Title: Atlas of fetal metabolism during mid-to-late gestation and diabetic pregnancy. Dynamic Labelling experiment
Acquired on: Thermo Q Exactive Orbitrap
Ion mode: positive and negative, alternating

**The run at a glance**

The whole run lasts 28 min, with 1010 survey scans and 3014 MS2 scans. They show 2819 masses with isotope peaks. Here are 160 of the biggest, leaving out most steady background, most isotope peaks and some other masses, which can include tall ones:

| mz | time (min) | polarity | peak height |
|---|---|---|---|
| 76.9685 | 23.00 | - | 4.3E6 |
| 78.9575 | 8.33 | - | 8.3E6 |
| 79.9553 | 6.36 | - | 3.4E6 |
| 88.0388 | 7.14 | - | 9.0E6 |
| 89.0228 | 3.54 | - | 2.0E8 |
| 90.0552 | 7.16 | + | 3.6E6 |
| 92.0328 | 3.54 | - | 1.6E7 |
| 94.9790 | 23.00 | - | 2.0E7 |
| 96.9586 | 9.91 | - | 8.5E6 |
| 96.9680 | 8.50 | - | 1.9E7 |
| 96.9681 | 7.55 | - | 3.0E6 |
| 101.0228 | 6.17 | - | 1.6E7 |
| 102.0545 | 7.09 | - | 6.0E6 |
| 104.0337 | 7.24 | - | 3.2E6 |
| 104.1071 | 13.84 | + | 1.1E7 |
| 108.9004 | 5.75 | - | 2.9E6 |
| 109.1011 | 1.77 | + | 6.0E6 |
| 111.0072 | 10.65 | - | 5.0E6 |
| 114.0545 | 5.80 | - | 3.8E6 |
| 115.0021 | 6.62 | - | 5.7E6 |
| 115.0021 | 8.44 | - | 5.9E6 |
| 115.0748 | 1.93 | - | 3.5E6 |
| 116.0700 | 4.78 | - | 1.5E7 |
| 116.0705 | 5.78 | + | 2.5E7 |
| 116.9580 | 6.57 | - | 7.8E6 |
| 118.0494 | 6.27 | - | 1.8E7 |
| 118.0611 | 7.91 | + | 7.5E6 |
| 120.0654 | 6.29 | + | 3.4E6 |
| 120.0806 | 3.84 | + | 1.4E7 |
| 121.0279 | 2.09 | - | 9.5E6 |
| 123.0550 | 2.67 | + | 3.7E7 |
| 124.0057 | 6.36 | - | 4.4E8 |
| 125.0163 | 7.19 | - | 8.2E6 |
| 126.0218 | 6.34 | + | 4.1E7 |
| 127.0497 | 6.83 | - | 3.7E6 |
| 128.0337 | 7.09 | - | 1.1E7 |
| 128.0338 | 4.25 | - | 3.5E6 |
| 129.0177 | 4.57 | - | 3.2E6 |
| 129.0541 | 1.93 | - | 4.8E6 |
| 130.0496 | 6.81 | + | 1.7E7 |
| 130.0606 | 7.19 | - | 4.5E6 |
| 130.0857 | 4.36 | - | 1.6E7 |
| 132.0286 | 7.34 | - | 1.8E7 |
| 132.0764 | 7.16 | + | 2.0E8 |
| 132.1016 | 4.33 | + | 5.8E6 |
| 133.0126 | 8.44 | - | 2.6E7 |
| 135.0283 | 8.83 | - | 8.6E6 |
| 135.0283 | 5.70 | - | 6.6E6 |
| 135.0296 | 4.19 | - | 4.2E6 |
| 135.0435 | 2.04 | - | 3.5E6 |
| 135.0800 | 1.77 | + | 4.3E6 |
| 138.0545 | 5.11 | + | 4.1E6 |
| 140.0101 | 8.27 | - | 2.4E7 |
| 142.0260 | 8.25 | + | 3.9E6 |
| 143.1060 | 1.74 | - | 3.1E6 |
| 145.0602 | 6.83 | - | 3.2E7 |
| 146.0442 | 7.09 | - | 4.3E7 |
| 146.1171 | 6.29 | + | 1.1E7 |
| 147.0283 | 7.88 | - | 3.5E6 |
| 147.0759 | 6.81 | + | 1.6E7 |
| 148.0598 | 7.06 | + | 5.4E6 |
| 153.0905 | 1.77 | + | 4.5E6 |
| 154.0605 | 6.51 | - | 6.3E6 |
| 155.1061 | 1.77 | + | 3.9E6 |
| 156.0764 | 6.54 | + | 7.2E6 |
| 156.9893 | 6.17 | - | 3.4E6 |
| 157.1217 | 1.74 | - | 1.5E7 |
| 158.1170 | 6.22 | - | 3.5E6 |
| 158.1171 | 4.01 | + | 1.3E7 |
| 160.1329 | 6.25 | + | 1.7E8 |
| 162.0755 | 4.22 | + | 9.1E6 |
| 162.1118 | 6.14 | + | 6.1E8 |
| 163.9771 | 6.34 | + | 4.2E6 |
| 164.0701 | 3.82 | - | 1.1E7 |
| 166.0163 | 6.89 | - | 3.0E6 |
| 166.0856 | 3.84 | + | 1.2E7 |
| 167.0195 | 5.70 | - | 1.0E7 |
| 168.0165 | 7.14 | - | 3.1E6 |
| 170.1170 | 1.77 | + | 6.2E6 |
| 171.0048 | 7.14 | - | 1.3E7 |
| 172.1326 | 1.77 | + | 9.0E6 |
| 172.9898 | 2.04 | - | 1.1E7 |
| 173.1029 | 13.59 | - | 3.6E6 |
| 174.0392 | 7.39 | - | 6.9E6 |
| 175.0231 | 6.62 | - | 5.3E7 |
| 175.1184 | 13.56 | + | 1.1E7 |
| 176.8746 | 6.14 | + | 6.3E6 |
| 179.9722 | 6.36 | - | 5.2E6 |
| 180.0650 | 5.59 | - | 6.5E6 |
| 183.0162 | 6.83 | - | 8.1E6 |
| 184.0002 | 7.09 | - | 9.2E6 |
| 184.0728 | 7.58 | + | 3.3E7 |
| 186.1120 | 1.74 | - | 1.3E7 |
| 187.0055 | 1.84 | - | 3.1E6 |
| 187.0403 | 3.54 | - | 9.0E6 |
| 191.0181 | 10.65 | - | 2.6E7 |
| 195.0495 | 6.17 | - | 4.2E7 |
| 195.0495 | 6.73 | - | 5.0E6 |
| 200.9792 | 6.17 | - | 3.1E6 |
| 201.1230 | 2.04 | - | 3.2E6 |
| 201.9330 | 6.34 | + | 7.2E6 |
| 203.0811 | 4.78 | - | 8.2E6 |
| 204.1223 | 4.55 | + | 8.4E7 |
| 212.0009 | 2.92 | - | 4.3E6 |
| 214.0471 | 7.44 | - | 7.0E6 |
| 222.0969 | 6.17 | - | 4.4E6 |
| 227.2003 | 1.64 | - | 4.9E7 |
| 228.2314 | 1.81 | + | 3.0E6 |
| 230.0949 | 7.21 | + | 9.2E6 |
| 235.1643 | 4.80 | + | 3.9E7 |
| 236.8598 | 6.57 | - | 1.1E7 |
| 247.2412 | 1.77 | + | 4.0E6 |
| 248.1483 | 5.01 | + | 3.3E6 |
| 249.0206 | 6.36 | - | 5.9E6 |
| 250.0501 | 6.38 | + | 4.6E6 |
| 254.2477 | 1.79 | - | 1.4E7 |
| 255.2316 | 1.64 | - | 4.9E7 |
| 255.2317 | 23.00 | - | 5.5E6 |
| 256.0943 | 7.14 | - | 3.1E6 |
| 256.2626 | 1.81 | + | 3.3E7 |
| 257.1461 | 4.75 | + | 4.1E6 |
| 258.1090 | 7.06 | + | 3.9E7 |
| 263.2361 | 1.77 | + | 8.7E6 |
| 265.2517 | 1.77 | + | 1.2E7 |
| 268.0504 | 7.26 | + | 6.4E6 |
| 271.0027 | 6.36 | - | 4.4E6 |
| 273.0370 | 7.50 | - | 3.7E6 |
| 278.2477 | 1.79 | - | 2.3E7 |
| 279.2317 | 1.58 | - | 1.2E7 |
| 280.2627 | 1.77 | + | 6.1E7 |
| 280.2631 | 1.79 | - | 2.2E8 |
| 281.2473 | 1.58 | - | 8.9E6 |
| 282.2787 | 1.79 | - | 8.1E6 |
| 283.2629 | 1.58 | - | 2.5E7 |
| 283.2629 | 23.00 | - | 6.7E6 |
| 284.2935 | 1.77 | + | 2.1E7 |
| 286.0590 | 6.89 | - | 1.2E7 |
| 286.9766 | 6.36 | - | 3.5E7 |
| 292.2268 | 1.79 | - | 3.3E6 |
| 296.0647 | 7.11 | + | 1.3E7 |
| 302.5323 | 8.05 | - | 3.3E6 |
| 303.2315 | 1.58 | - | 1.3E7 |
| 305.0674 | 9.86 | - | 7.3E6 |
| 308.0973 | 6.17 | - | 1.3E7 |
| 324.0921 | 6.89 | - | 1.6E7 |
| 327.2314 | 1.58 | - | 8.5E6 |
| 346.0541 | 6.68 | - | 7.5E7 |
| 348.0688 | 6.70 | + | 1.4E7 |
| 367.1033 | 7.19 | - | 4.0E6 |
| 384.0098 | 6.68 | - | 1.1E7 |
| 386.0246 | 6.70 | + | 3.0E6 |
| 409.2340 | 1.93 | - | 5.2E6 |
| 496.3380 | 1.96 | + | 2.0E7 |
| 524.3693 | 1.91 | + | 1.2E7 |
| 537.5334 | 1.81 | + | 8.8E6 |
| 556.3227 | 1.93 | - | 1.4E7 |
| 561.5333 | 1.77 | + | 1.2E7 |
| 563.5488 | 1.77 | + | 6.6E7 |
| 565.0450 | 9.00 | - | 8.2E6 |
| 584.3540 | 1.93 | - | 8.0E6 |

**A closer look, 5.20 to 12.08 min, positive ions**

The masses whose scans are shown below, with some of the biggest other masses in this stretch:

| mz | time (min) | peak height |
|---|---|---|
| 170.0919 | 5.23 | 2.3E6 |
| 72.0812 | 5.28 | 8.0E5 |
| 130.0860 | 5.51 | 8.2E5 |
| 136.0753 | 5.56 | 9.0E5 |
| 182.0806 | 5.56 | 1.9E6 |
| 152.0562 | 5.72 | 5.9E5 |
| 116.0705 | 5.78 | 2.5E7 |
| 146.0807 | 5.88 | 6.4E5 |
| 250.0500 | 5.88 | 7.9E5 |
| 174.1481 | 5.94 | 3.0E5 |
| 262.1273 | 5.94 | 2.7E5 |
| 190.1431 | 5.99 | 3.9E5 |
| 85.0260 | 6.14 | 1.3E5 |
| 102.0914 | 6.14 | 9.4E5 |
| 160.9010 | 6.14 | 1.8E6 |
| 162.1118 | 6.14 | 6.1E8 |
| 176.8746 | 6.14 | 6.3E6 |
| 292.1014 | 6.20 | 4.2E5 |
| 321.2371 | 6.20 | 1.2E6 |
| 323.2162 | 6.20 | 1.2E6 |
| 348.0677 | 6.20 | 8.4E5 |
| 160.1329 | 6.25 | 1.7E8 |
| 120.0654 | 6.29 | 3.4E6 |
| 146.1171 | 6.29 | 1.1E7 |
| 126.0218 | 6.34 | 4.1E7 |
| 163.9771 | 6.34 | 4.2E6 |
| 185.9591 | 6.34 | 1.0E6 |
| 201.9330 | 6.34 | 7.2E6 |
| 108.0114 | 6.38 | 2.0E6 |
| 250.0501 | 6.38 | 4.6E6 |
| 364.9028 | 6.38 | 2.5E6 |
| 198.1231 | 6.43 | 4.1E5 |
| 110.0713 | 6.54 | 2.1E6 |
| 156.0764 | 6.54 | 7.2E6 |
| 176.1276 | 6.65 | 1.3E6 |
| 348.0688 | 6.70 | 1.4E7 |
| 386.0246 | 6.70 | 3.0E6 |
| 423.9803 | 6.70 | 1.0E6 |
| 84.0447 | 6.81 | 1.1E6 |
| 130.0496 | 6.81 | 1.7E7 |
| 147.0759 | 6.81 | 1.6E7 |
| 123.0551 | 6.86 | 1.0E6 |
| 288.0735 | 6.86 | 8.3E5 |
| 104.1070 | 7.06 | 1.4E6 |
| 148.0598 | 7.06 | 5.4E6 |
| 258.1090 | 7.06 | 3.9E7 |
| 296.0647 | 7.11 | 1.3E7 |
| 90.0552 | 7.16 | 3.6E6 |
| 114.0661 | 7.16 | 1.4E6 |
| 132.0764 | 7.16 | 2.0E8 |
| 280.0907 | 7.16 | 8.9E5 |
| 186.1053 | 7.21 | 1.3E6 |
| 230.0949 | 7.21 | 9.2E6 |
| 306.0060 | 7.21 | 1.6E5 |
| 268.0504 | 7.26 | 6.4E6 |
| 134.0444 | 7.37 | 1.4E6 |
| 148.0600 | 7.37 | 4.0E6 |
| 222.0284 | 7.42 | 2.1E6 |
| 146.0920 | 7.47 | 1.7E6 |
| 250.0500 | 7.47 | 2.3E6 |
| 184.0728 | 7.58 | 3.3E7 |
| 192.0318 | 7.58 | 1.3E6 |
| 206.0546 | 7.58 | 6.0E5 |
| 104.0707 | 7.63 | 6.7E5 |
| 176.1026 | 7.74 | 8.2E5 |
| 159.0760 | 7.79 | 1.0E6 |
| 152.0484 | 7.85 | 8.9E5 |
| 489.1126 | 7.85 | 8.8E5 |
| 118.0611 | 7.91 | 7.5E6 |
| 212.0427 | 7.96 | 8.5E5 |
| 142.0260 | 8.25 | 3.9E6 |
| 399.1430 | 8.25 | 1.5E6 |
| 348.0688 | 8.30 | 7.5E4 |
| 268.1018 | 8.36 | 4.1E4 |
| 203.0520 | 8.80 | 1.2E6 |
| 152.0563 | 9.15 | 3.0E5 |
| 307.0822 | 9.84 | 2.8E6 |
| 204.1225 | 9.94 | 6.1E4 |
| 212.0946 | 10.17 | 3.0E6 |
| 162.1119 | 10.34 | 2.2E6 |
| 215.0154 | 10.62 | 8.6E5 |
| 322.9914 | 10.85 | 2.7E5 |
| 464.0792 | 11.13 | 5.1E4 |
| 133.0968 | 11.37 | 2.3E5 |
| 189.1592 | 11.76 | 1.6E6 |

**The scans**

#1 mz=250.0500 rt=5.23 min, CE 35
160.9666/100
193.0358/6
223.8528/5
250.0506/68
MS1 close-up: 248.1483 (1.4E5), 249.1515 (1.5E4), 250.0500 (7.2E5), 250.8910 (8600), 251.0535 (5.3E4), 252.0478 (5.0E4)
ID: Composition C7H17KNO4S+; not identified further. This ion alone may not settle the call.
Assigned peaks:
- 160.9666 C3H6KO3S+ loss of C4H11NO
- 250.0506 precursor

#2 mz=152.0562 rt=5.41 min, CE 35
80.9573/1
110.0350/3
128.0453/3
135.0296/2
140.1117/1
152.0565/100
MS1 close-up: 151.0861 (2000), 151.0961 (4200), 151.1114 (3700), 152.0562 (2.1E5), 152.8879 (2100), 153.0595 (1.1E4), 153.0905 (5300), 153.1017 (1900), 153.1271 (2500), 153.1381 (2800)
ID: Composition C5H6N5O+; not identified further.
Assigned peaks:
- 110.0350 C4H4N3O+ loss of CH2N2
- 135.0296 C5H3N4O+ loss of NH3
- 152.0565 precursor

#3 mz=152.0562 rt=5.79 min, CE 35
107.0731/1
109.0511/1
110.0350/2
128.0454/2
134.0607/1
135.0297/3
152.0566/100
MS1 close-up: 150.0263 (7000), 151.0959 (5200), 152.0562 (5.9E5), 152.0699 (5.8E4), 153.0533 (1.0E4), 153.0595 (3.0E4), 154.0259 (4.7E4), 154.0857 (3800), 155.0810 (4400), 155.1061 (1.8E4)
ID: Composition C5H6N5O+; not identified further. Likely class: Imidazopyrimidines.
Assigned peaks:
- 109.0511 C4H5N4+ loss of HNCO
- 110.0350 C4H4N3O+ loss of CH2N2
- 135.0297 C5H3N4O+ loss of NH3
- 152.0566 precursor

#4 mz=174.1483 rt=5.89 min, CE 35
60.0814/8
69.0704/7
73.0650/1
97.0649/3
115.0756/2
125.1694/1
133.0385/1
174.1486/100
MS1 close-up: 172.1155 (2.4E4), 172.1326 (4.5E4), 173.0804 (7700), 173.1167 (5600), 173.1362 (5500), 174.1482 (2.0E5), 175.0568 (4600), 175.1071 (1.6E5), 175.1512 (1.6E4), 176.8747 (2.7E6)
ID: Composition C9H20NO2+; not identified further.
Assigned peaks:
- 60.0814 C3H10N+
- 69.0704 C5H9+
- 73.0650 C4H9O+
- 97.0649 C6H9O+
- 115.0756 C6H11O2+ loss of C3H9N
- 174.1486 precursor

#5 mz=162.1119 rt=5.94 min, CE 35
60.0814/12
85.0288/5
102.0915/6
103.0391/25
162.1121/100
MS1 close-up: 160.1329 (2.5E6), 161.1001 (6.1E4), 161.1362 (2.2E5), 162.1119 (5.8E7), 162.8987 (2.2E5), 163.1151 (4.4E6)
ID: Composition C7H16NO3+; not identified further.
Assigned peaks:
- 60.0814 C3H10N+
- 85.0288 C4H5O2+
- 102.0915 C5H12NO+ loss of C2H4O2
- 103.0391 C4H7O3+ loss of C3H9N
- 162.1121 precursor

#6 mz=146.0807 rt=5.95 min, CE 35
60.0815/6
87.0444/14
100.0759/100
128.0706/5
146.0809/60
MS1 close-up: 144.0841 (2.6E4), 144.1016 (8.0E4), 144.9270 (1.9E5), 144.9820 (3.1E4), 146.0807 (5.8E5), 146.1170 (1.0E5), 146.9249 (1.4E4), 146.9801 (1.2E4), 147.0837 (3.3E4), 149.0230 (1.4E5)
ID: Likely formula C6H11NO3 ([M+H]+, ion C6H12NO3+). Likely class: Carboxylic acids and derivatives.
Possible structures for C6H11NO3 [M+H]+ (probability):
- CN1CC(O)CC1C(=O)O 11%
- O=C(O)C1CCC(O)CN1 3%
- not listed 86%
Assigned peaks:
- 60.0815 C3H10N+ loss of C3H2O3
- 87.0444 C4H7O2+ loss of C2H5NO
- 100.0759 C5H10NO+ loss of CH2O2
- 128.0706 C6H10NO2+ loss of H2O
- 146.0809 precursor

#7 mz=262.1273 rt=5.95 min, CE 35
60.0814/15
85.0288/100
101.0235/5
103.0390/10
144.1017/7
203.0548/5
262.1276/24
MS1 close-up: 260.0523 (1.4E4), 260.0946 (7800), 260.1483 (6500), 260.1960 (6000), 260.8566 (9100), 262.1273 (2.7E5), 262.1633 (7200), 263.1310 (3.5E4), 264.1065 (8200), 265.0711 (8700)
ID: [M+H]+ of CAR 4:1;O2, C11H19NO6; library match, given at the level the spectrum supports. Class: acylcarnitine.
Assigned peaks:
- 60.0814 C3H10N+
- 85.0288 C4H5O2+
- 101.0235 C4H5O3+
- 103.0390 C4H7O3+
- 144.1017 C7H14NO2+
- 203.0548 C8H11O6+ loss of C3H9N
- 262.1276 precursor

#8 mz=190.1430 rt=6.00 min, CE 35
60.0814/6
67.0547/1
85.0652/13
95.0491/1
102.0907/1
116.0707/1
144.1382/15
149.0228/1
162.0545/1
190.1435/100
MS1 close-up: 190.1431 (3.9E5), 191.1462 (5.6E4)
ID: Composition C9H20NO3+; not identified further.
Assigned peaks:
- 60.0814 C3H10N+
- 67.0547 C5H7+
- 85.0652 C5H9O+
- 116.0707 C5H10NO2+ loss of C4H10O
- 144.1382 C8H18NO+ loss of CH2O2
- 190.1435 precursor

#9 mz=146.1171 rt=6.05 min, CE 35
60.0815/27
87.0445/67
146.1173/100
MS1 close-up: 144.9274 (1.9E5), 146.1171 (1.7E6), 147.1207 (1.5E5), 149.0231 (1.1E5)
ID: Composition C7H16NO2+; not identified further.
Assigned peaks:
- 60.0815 C3H10N+ loss of C4H6O2
- 87.0445 C4H7O2+ loss of C3H9N
- 146.1173 precursor

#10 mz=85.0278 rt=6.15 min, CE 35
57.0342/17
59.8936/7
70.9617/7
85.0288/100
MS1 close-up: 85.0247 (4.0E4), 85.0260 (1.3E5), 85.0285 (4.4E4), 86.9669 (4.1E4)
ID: Likely formula C4H4O2 ([M+H]+, ion C4H5O2+).
Possible structures for C4H4O2 [M+H]+ (probability):
- 2(5H)-Furanone, O=C1C=CCO1 27%
- 3-methylcyclopropane-1,2-dione, CC1C(=O)C1=O 4%
- not listed 69%
Assigned peaks:
- 57.0342 C3H5O+ loss of CO
- 85.0288 precursor

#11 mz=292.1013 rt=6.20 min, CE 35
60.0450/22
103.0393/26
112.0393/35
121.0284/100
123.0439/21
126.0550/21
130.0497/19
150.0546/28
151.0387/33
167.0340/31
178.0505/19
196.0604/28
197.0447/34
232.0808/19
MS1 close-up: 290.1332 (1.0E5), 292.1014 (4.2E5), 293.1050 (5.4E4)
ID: Neutral formula C11H19NO9 ([M+H-H2O]+); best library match N-acetylneuraminate, SMILES CC(=O)NC1C(O)CC(O)(C(=O)O)OC1C(O)C(O)CO. (Organic oxygen compounds / Organooxygen compounds).
Assigned peaks:
- 60.0450 C2H6NO+
- 103.0393 C4H7O3+
- 112.0393 C5H6NO2+
- 121.0284 C7H5O2+
- 123.0439 C7H7O2+
- 126.0550 C6H8NO2+
- 130.0497 C5H8NO3+
- 150.0546 C8H8NO2+
- 151.0387 C8H7O3+
- 167.0340 C8H7O4+
- 178.0505 C9H8NO3+
- 196.0604 C9H10NO4+
- 197.0447 C9H9O5+
- 232.0808 C9H14NO6+ loss of C2H4O2

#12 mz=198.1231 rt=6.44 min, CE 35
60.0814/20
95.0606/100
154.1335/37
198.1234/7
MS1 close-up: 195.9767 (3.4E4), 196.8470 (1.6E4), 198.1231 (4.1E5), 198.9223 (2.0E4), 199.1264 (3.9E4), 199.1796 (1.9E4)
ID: [M+H]+ of C9H15N3O2; a weak lead is Hercynine, C[N+](C)(C)C(Cc1cnc[nH]1)C(=O)[O-] or something close to it. Likely class: Carboxylic acids and derivatives.
Possible structures for C9H15N3O2 [M+H]+ (probability):
- Hercynine, C[N+](C)(C)C(Cc1cnc[nH]1)C(=O)[O-] 41%
- not listed 59%
Assigned peaks:
- 60.0814 C3H10N+
- 95.0606 C5H7N2+
- 154.1335 C8H16N3+ loss of CO2
- 198.1234 precursor

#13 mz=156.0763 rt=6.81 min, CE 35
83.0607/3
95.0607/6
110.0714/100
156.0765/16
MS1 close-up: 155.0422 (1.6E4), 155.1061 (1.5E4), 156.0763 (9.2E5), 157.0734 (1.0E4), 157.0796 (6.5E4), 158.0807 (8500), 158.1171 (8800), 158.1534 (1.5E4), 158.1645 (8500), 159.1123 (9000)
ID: histidine, C6H9N3O2, [M+H]+, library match (level 2). SMILES n1c[nH]c(CC(N)C(=O)O)c1. Belongs to Organic acids and derivatives / Carboxylic acids and derivatives.
Assigned peaks:
- 83.0607 C4H7N2+ loss of C2H3NO2
- 95.0607 C5H7N2+ loss of CH3NO2
- 110.0714 C5H8N3+ histidine immonium
- 156.0765 precursor

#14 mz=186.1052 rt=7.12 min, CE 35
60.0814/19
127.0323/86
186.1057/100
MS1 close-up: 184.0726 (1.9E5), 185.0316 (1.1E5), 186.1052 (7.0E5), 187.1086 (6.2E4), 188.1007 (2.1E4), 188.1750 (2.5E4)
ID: Composition C8H16N3S+; not identified further.
Assigned peaks:
- 60.0814 C3H10N+
- 127.0323 C5H7N2S+ loss of C3H9N
- 186.1057 precursor

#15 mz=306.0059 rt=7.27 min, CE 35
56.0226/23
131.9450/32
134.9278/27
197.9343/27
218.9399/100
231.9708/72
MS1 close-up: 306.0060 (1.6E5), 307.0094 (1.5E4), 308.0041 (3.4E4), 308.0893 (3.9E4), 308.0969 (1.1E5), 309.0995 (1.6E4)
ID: Reads as inorganic or metal-containing ion.

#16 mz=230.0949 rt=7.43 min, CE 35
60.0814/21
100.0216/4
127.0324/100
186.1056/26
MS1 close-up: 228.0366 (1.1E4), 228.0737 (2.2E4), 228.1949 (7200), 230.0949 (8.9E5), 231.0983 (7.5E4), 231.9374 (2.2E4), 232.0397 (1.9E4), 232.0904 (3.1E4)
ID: Neutral formula C9H15N3O2S ([M+H]+); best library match Ergothioneine, SMILES C[N+](C)(C)C(Cc1c[nH]c(=S)[nH]1)C(=O)[O-]. (Organic acids and derivatives / Carboxylic acids and derivatives).
Assigned peaks:
- 60.0814 C3H10N+ protonated trimethylamine
- 100.0216 C4H6NS+
- 127.0324 C5H7N2S+
- 186.1056 C8H16N3S+ loss of CO2

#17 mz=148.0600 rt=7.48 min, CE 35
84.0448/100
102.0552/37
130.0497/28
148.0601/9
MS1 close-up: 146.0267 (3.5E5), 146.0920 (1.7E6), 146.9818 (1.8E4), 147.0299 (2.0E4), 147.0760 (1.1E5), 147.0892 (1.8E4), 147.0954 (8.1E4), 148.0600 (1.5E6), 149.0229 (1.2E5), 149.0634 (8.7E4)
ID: glutamic acid, NC(CCC(=O)O)C(=O)O; C5H9NO4, [M+H]+. No standard was run. Likely class: Carboxylic acids and derivatives.
Possible structures for C5H9NO4 [M+H]+ (probability):
- glutamic acid, NC(CCC(=O)O)C(=O)O 94%
- not listed 6%
Assigned peaks:
- 84.0448 C4H6NO+ loss of CH2O2 + H2O
- 102.0552 C4H8NO2+ loss of CH2O2
- 130.0497 C5H8NO3+ loss of H2O
- 148.0601 precursor

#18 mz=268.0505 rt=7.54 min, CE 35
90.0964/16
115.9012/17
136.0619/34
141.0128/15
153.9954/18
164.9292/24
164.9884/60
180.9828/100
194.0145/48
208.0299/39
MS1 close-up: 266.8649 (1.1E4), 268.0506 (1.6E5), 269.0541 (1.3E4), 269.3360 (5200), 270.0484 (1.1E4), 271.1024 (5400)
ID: Appears at about the same time as scan 16, and together they fit one molecule, C9H15N3O2S, as [M+H]+ there and [M+K]+ here. Likely Ergothioneine, C[N+](C)(C)C(Cc1cnc([S-])[nH]1)C(=O)O (C9H15N3O2S, [M+K]+). Likely class: Carboxylic acids and derivatives. This ion alone may not settle the call.
Assigned peaks:
- 141.0128 C5H10KS+
- 153.9954 C6H4NO2S+
- 164.9884 C5H6KN2S+
- 180.9828 C5H6KN2OS+ loss of C4H9NO
- 194.0145 C6H9KN3S+ loss of C3H6O2
- 208.0299 C7H11KN3S+ loss of C2H4O2

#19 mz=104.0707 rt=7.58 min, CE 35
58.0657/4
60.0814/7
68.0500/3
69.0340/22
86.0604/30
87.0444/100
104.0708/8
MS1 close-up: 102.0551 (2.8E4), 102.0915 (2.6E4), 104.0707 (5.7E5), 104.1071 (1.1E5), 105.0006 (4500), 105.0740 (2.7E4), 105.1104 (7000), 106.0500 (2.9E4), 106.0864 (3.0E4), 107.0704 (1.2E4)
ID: gamma-Aminobutyric acid, C4H9NO2, [M+H]+, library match (level 2). SMILES NCCCC(=O)O Ambiguous: 3-aminoisobutanoic acid (CC(CN)C(=O)O) fits too. Compound class: Organic acids and derivatives > Carboxylic acids and derivatives.
Assigned peaks:
- 60.0814 C3H10N+ loss of CO2
- 68.0500 C4H6N+ loss of 2 H2O
- 69.0340 C4H5O+ loss of H2O + NH3
- 86.0604 C4H8NO+ loss of H2O
- 87.0444 C4H7O2+ loss of NH3
- 104.0708 precursor

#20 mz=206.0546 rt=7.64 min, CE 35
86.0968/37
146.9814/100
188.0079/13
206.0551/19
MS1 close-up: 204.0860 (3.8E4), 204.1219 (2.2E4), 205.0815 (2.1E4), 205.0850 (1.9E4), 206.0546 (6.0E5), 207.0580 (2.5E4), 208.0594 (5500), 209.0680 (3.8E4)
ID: Likely Phosphocholine, C[N+](C)(C)CCOP(=O)([O-])O (C5H14NO4P, [M+Na]+).
Possible structures for C5H14NO4P [M+Na]+ (probability):
- Phosphocholine, C[N+](C)(C)CCOP(=O)([O-])O 74%
- not listed 26%
Assigned peaks:
- 86.0968 C5H12N+
- 146.9814 C2H5NaO4P+ loss of C3H9N
- 206.0551 precursor

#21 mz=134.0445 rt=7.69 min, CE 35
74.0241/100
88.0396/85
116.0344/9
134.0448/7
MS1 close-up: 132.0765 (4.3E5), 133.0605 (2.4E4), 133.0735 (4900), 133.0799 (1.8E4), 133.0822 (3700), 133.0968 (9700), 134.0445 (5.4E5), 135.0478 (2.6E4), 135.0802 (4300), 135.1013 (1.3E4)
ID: Aspartic acid, NC(CC(=O)O)C(=O)O; C4H7NO4, [M+H]+. No standard was run. Likely class: Carboxylic acids and derivatives.
Possible structures for C4H7NO4 [M+H]+ (probability):
- Aspartic acid, NC(CC(=O)O)C(=O)O 97%
- not listed 3%
Assigned peaks:
- 74.0241 C2H4NO2+ loss of C2H4O2
- 88.0396 C3H6NO2+ loss of CH2O2
- 116.0344 C4H6NO3+ loss of H2O
- 134.0448 precursor

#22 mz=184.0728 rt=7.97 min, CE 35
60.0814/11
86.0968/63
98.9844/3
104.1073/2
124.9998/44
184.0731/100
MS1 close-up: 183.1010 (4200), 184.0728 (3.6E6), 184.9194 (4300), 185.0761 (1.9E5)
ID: This mass peaks at the same time as that of scan 20, and the two masses fit one molecule, C5H14NO4P, as [M+Na]+ there and [M+H]+ here. That would make the ion C5H15NO4P+.
Assigned peaks:
- 60.0814 C3H10N+
- 86.0968 C5H12N+ loss of H3PO4
- 98.9844 H4O4P+ loss of C5H11N
- 124.9998 C2H6O4P+ loss of C3H9N
- 184.0731 precursor

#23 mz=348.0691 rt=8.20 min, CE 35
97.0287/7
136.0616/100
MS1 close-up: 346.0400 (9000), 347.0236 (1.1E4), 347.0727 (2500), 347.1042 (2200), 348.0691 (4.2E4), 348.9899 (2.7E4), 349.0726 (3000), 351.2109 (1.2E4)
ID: 3'-AMP, Nc1ncnc2c1ncn2C1OC(CO)C(OP(=O)(O)O)C1O or a close isomer (C10H14N5O7P, [M+H]+). Likely class: Purine nucleotides.
Assigned peaks:
- 97.0287 C5H5O2+
- 136.0616 C5H6N5+

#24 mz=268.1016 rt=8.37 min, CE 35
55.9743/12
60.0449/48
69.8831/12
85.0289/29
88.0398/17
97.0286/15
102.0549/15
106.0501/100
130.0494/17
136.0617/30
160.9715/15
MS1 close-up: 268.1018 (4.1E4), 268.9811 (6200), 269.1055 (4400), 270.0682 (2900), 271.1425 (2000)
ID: Likely formula C9H17NO8 ([M+H]+, ion C9H18NO8+).
Possible structures for C9H17NO8 [M+H]+ (probability):
- O-(alpha-mannosyl)-serine, NC(COC1OC(CO)C(O)C(O)C1O)C(=O)O 14%
- O=C(O)C(CO)NC1OC(CO)C(O)C(O)C1O 14%
- not listed 72%
Assigned peaks:
- 60.0449 C2H6NO+
- 85.0289 C4H5O2+
- 88.0398 C3H6NO2+
- 97.0286 C5H5O2+
- 102.0549 C4H8NO2+
- 106.0501 C3H8NO3+
- 130.0494 C5H8NO3+

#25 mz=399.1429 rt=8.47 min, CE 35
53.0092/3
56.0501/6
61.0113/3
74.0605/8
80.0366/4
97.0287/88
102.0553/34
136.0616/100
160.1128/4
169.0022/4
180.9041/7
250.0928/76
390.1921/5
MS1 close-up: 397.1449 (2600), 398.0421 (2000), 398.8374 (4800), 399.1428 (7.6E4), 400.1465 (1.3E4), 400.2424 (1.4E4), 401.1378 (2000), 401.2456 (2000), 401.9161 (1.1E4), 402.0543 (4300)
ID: C15H22N6O5S, seen as [M+H]+. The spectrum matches S-adenosyl-L-methionine, C[S+](CCC(N)C(=O)[O-])CC1OC(n2cnc3c(N)ncnc32)C(O)C1O (MSI level 2). Class: Nucleosides, nucleotides, and analogues / 5-deoxyribonucleosides.
Assigned peaks:
- 56.0501 C3H6N+
- 61.0113 C2H5S+
- 74.0605 C3H8NO+
- 97.0287 C5H5O2+
- 102.0553 C4H8NO2+
- 136.0616 C5H6N5+ protonated adenine
- 250.0928 C10H12N5O3+

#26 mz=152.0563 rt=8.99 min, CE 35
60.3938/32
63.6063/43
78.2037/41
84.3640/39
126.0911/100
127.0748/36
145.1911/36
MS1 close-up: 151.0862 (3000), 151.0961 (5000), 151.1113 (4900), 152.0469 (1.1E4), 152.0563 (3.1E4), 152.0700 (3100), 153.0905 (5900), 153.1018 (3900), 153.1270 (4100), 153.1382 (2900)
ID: Tentative composition C5H6N5O+. Much of the strong signal is not assigned to this ion.

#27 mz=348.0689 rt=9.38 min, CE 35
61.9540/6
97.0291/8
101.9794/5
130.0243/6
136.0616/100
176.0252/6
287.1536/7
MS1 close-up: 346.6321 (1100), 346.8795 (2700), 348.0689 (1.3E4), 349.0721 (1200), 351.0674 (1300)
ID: adenosine 5'-monophosphate, Nc1ncnc2c1ncn2C1OC(COP(=O)(O)O)C(O)C1O or a close isomer (C10H14N5O7P, [M+H]+). Likely class: Purine nucleotides.
Possible structures for C10H14N5O7P [M+H]+ (probability):
- adenosine 5'-monophosphate, Nc1ncnc2c1ncn2C1OC(COP(=O)(O)O)C(O)C1O 39%
- 2'-Adenylic acid, Nc1ncnc2c1ncn2C1OC(CO)C(O)C1OP(=O)(O)O 5%
- 3'-AMP, Nc1ncnc2c1ncn2C1OC(CO)C(OP(=O)(O)O)C1O 4%
- 7-(5-O-phosphono-ribofuranosyl)-7H-purin-2-amine, N=c1nc2ncn(C3OC(COP(=O)(O)O)C(O)C3O)c2c[nH]1 3%
- not listed 49%
Assigned peaks:
- 97.0291 C5H5O2+
- 130.0243 C3H4N3O3+
- 136.0616 C5H6N5+

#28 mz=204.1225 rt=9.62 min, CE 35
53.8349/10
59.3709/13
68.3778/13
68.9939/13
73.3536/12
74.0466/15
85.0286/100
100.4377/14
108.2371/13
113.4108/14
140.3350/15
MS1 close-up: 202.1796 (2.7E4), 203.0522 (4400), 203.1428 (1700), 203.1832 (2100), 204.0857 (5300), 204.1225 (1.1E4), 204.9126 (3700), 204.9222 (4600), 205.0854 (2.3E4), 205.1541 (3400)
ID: Composition C9H18NO4+; not identified further. Much of the strong signal is not assigned to this ion.

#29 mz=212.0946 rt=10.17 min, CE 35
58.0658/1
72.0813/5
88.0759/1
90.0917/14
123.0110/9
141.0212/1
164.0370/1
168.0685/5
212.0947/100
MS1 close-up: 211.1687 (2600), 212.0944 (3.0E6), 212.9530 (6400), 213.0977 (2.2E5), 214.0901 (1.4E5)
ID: Composition C7H18NO4S+; not identified further. Likely class: Organic sulfonic acids and derivatives.
Assigned peaks:
- 58.0658 C3H8N+
- 72.0813 C4H10N+
- 88.0759 C4H10NO+
- 90.0917 C4H12NO+
- 123.0110 C3H7O3S+ loss of C4H11NO
- 141.0212 C3H9O4S+ loss of C4H9N
- 164.0370 C5H10NO3S+
- 168.0685 C5H14NO3S+ loss of C2H4O
- 212.0947 precursor

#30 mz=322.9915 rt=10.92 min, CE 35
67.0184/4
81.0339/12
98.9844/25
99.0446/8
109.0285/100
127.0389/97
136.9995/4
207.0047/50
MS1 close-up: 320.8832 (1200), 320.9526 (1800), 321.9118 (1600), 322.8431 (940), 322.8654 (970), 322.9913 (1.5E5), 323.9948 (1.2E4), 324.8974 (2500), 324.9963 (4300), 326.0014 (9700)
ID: Composition C6H13O11P2+; not identified further. Likely class: Organooxygen compounds.
Assigned peaks:
- 67.0184 C4H3O+
- 81.0339 C5H5O+
- 98.9844 H4O4P+
- 99.0446 C5H7O2+
- 109.0285 C6H5O2+
- 127.0389 C6H7O3+

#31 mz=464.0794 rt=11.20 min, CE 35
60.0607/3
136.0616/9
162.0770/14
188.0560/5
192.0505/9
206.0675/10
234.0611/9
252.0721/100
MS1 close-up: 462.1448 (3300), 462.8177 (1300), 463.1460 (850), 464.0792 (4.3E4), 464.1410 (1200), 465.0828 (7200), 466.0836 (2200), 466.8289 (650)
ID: Level 2: 2-[[9-[(2S,3S,4R,5R)-3,4-dihydroxy-5-(phosphonooxymethyl)oxolan-2-yl]purin-6-yl]amino]butanedioic acid | C14H18N5O11P | [M+H]+ | O=C(O)CC(Nc1ncnc2c1ncn2C1OC(COP(=O)(O)O)C(O)C1O)C(=O)O. Class: Nucleosides, nucleotides, and analogues / Purine nucleotides.
Assigned peaks:
- 136.0616 C5H6N5+ protonated adenine
- 206.0675 C8H8N5O2+

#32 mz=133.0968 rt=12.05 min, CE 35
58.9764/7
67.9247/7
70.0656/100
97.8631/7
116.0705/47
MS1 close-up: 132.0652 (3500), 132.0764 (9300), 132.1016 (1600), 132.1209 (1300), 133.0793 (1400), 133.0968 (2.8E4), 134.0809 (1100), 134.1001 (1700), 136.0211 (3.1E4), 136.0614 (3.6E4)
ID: Composition C5H13N2O2+; not identified further.
Assigned peaks:
- 70.0656 C4H8N+ loss of CH5NO2
- 116.0705 C5H10NO2+ loss of NH3

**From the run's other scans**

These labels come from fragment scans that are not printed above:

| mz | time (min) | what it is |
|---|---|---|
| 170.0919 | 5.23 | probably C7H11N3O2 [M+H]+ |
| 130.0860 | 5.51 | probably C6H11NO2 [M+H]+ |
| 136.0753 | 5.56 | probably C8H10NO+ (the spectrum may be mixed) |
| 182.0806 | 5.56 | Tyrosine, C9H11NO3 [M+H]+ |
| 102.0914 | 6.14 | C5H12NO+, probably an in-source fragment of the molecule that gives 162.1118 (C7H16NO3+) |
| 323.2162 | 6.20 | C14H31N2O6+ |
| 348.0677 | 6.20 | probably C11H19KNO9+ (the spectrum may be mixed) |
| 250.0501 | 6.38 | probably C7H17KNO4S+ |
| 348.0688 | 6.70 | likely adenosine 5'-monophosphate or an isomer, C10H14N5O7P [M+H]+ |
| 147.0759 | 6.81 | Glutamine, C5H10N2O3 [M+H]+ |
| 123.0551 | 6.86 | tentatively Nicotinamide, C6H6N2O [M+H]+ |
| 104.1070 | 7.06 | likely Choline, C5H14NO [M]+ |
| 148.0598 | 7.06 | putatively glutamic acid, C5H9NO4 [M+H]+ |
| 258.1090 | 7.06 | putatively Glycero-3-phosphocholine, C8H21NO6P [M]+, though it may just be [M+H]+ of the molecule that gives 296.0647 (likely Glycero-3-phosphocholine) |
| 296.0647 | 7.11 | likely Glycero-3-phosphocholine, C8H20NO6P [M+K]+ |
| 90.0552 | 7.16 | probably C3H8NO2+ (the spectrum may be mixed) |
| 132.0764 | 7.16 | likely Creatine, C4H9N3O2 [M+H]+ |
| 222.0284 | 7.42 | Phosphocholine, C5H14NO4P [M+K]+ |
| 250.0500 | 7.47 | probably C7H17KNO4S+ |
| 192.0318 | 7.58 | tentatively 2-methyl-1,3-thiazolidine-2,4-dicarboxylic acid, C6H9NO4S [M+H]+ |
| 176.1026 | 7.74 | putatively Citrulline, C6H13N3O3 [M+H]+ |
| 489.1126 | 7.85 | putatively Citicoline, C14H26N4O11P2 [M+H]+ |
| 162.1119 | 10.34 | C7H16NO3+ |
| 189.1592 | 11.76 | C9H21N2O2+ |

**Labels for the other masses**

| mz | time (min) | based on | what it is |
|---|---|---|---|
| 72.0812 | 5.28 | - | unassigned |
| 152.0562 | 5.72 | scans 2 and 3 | C5H6N5O+ |
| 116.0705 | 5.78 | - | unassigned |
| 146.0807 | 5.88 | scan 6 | probably C6H11NO3 [M+H]+ |
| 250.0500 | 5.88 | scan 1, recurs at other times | probably C7H17KNO4S+ (perhaps background, or a peak's tail) |
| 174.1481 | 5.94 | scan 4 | C9H20NO2+ |
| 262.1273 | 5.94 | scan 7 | putatively CAR 4:1;O2, C11H19NO6 [M+H]+ |
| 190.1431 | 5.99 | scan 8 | C9H20NO3+ |
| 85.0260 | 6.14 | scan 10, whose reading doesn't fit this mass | unassigned |
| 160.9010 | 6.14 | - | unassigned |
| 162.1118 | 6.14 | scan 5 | C7H16NO3+ |
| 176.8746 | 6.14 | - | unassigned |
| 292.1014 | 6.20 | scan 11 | putatively N-acetylneuraminate, C11H19NO9 [M+H-H2O]+ |
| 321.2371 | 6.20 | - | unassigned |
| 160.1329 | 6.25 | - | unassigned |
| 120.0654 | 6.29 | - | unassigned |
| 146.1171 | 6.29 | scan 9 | C7H16NO2+ |
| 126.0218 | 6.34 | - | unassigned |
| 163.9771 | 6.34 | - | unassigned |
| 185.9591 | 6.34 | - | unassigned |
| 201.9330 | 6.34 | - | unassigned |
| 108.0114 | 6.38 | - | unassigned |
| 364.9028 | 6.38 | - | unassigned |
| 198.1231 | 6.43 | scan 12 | tentatively Hercynine or an isomer, C9H15N3O2 [M+H]+ |
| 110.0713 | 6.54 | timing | probably an in-source fragment of the molecule that gives 156.0764 (putatively histidine) |
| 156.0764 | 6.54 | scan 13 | putatively histidine, C6H9N3O2 [M+H]+ |
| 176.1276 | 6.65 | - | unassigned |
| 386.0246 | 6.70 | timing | probably [M+K]+ of the molecule that gives 348.0688 (likely adenosine 5'-monophosphate or an isomer) |
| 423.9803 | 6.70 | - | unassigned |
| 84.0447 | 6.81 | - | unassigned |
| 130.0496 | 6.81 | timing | probably [M+H-NH3]+ of the molecule that gives 147.0759 (Glutamine) |
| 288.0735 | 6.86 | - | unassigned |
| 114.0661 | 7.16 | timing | probably [M+H-H2O]+ of the molecule that gives 132.0764 (likely Creatine) |
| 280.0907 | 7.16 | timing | probably [M+Na]+ of the molecule that gives 296.0647 (likely Glycero-3-phosphocholine) |
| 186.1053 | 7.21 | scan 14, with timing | C8H16N3S+, probably an in-source fragment of the molecule that gives 230.0949 (putatively Ergothioneine) |
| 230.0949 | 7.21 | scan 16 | putatively Ergothioneine, C9H15N3O2S [M+H]+ |
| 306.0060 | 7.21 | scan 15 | probably an inorganic or metal-containing ion |
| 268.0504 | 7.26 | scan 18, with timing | probably [M+K]+ of the molecule that gives 230.0949 (putatively Ergothioneine) |
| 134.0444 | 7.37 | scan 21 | Aspartic acid, C4H7NO4 [M+H]+ |
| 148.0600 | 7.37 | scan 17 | glutamic acid, C5H9NO4 [M+H]+ |
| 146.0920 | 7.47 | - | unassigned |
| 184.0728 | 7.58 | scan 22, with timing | probably [M+H]+ of the molecule that gives 206.0546 (likely Phosphocholine) |
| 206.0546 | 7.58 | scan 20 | likely Phosphocholine, C5H14NO4P [M+Na]+ |
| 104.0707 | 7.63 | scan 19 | putatively gamma-Aminobutyric acid or an isomer, C4H9NO2 [M+H]+ |
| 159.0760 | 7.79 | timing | probably [M+H-NH3]+ of the molecule that gives 176.1026 (putatively Citrulline) |
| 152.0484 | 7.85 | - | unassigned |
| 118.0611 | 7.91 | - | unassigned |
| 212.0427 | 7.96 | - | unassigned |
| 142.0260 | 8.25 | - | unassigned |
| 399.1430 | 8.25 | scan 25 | putatively S-adenosyl-L-methionine, C15H22N6O5S [M+H]+ |
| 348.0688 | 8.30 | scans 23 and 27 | 3'-AMP or an isomer, C10H14N5O7P [M+H]+ |
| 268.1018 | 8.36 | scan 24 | probably C9H17NO8 [M+H]+ |
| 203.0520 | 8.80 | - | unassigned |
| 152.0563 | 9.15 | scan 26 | tentatively C5H6N5O+ (the spectrum may be mixed) |
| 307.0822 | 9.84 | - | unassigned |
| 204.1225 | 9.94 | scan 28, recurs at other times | probably C9H18NO4+ (the spectrum may be mixed) (perhaps background, or a peak's tail) |
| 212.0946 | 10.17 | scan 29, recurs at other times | C7H18NO4S+ (perhaps background, or a peak's tail) |
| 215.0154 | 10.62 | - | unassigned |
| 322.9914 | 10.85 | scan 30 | C6H13O11P2+ |
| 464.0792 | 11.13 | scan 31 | putatively 2-[[9-[(2S,3S,4R,5R)-3,4-dihydroxy-5-(phosphonooxymethyl)oxolan-2-yl]purin-6-yl]amino]butanedioic acid, C14H18N5O11P [M+H]+ |
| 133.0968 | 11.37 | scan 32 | C5H13N2O2+ |

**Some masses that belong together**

- At 6.54 min, 2 masses probably come from one molecule, putatively histidine (C6H9N3O2): 156.0764 [M+H]+ and 110.0713 fragment.
- At 6.70 min, 2 masses probably come from one molecule, likely adenosine 5'-monophosphate or an isomer (C10H14N5O7P): 348.0688 [M+H]+ and 386.0246 [M+K]+.
- At 6.81 min, 2 masses probably come from one molecule, Glutamine (C5H10N2O3): 147.0759 [M+H]+ and 130.0496 [M+H-NH3]+.
- At 7.11 min, 2 masses probably come from one molecule, likely Glycero-3-phosphocholine (C8H20NO6P): 296.0647 [M+K]+ and 280.0907 [M+Na]+.
- At 7.16 min, 2 masses probably come from one molecule, likely Creatine (C4H9N3O2): 132.0764 [M+H]+ and 114.0661 [M+H-H2O]+.
- At 7.21 min, 3 masses probably come from one molecule, putatively Ergothioneine (C9H15N3O2S): 230.0949 [M+H]+, 268.0504 [M+K]+ and 186.1053 fragment.
- At 7.58 min, 2 masses probably come from one molecule, likely Phosphocholine (C5H14NO4P): 206.0546 [M+Na]+ and 184.0728 [M+H]+.
- At 7.74 min, 2 masses probably come from one molecule, putatively Citrulline (C6H13N3O3): 176.1026 [M+H]+ and 159.0760 [M+H-NH3]+.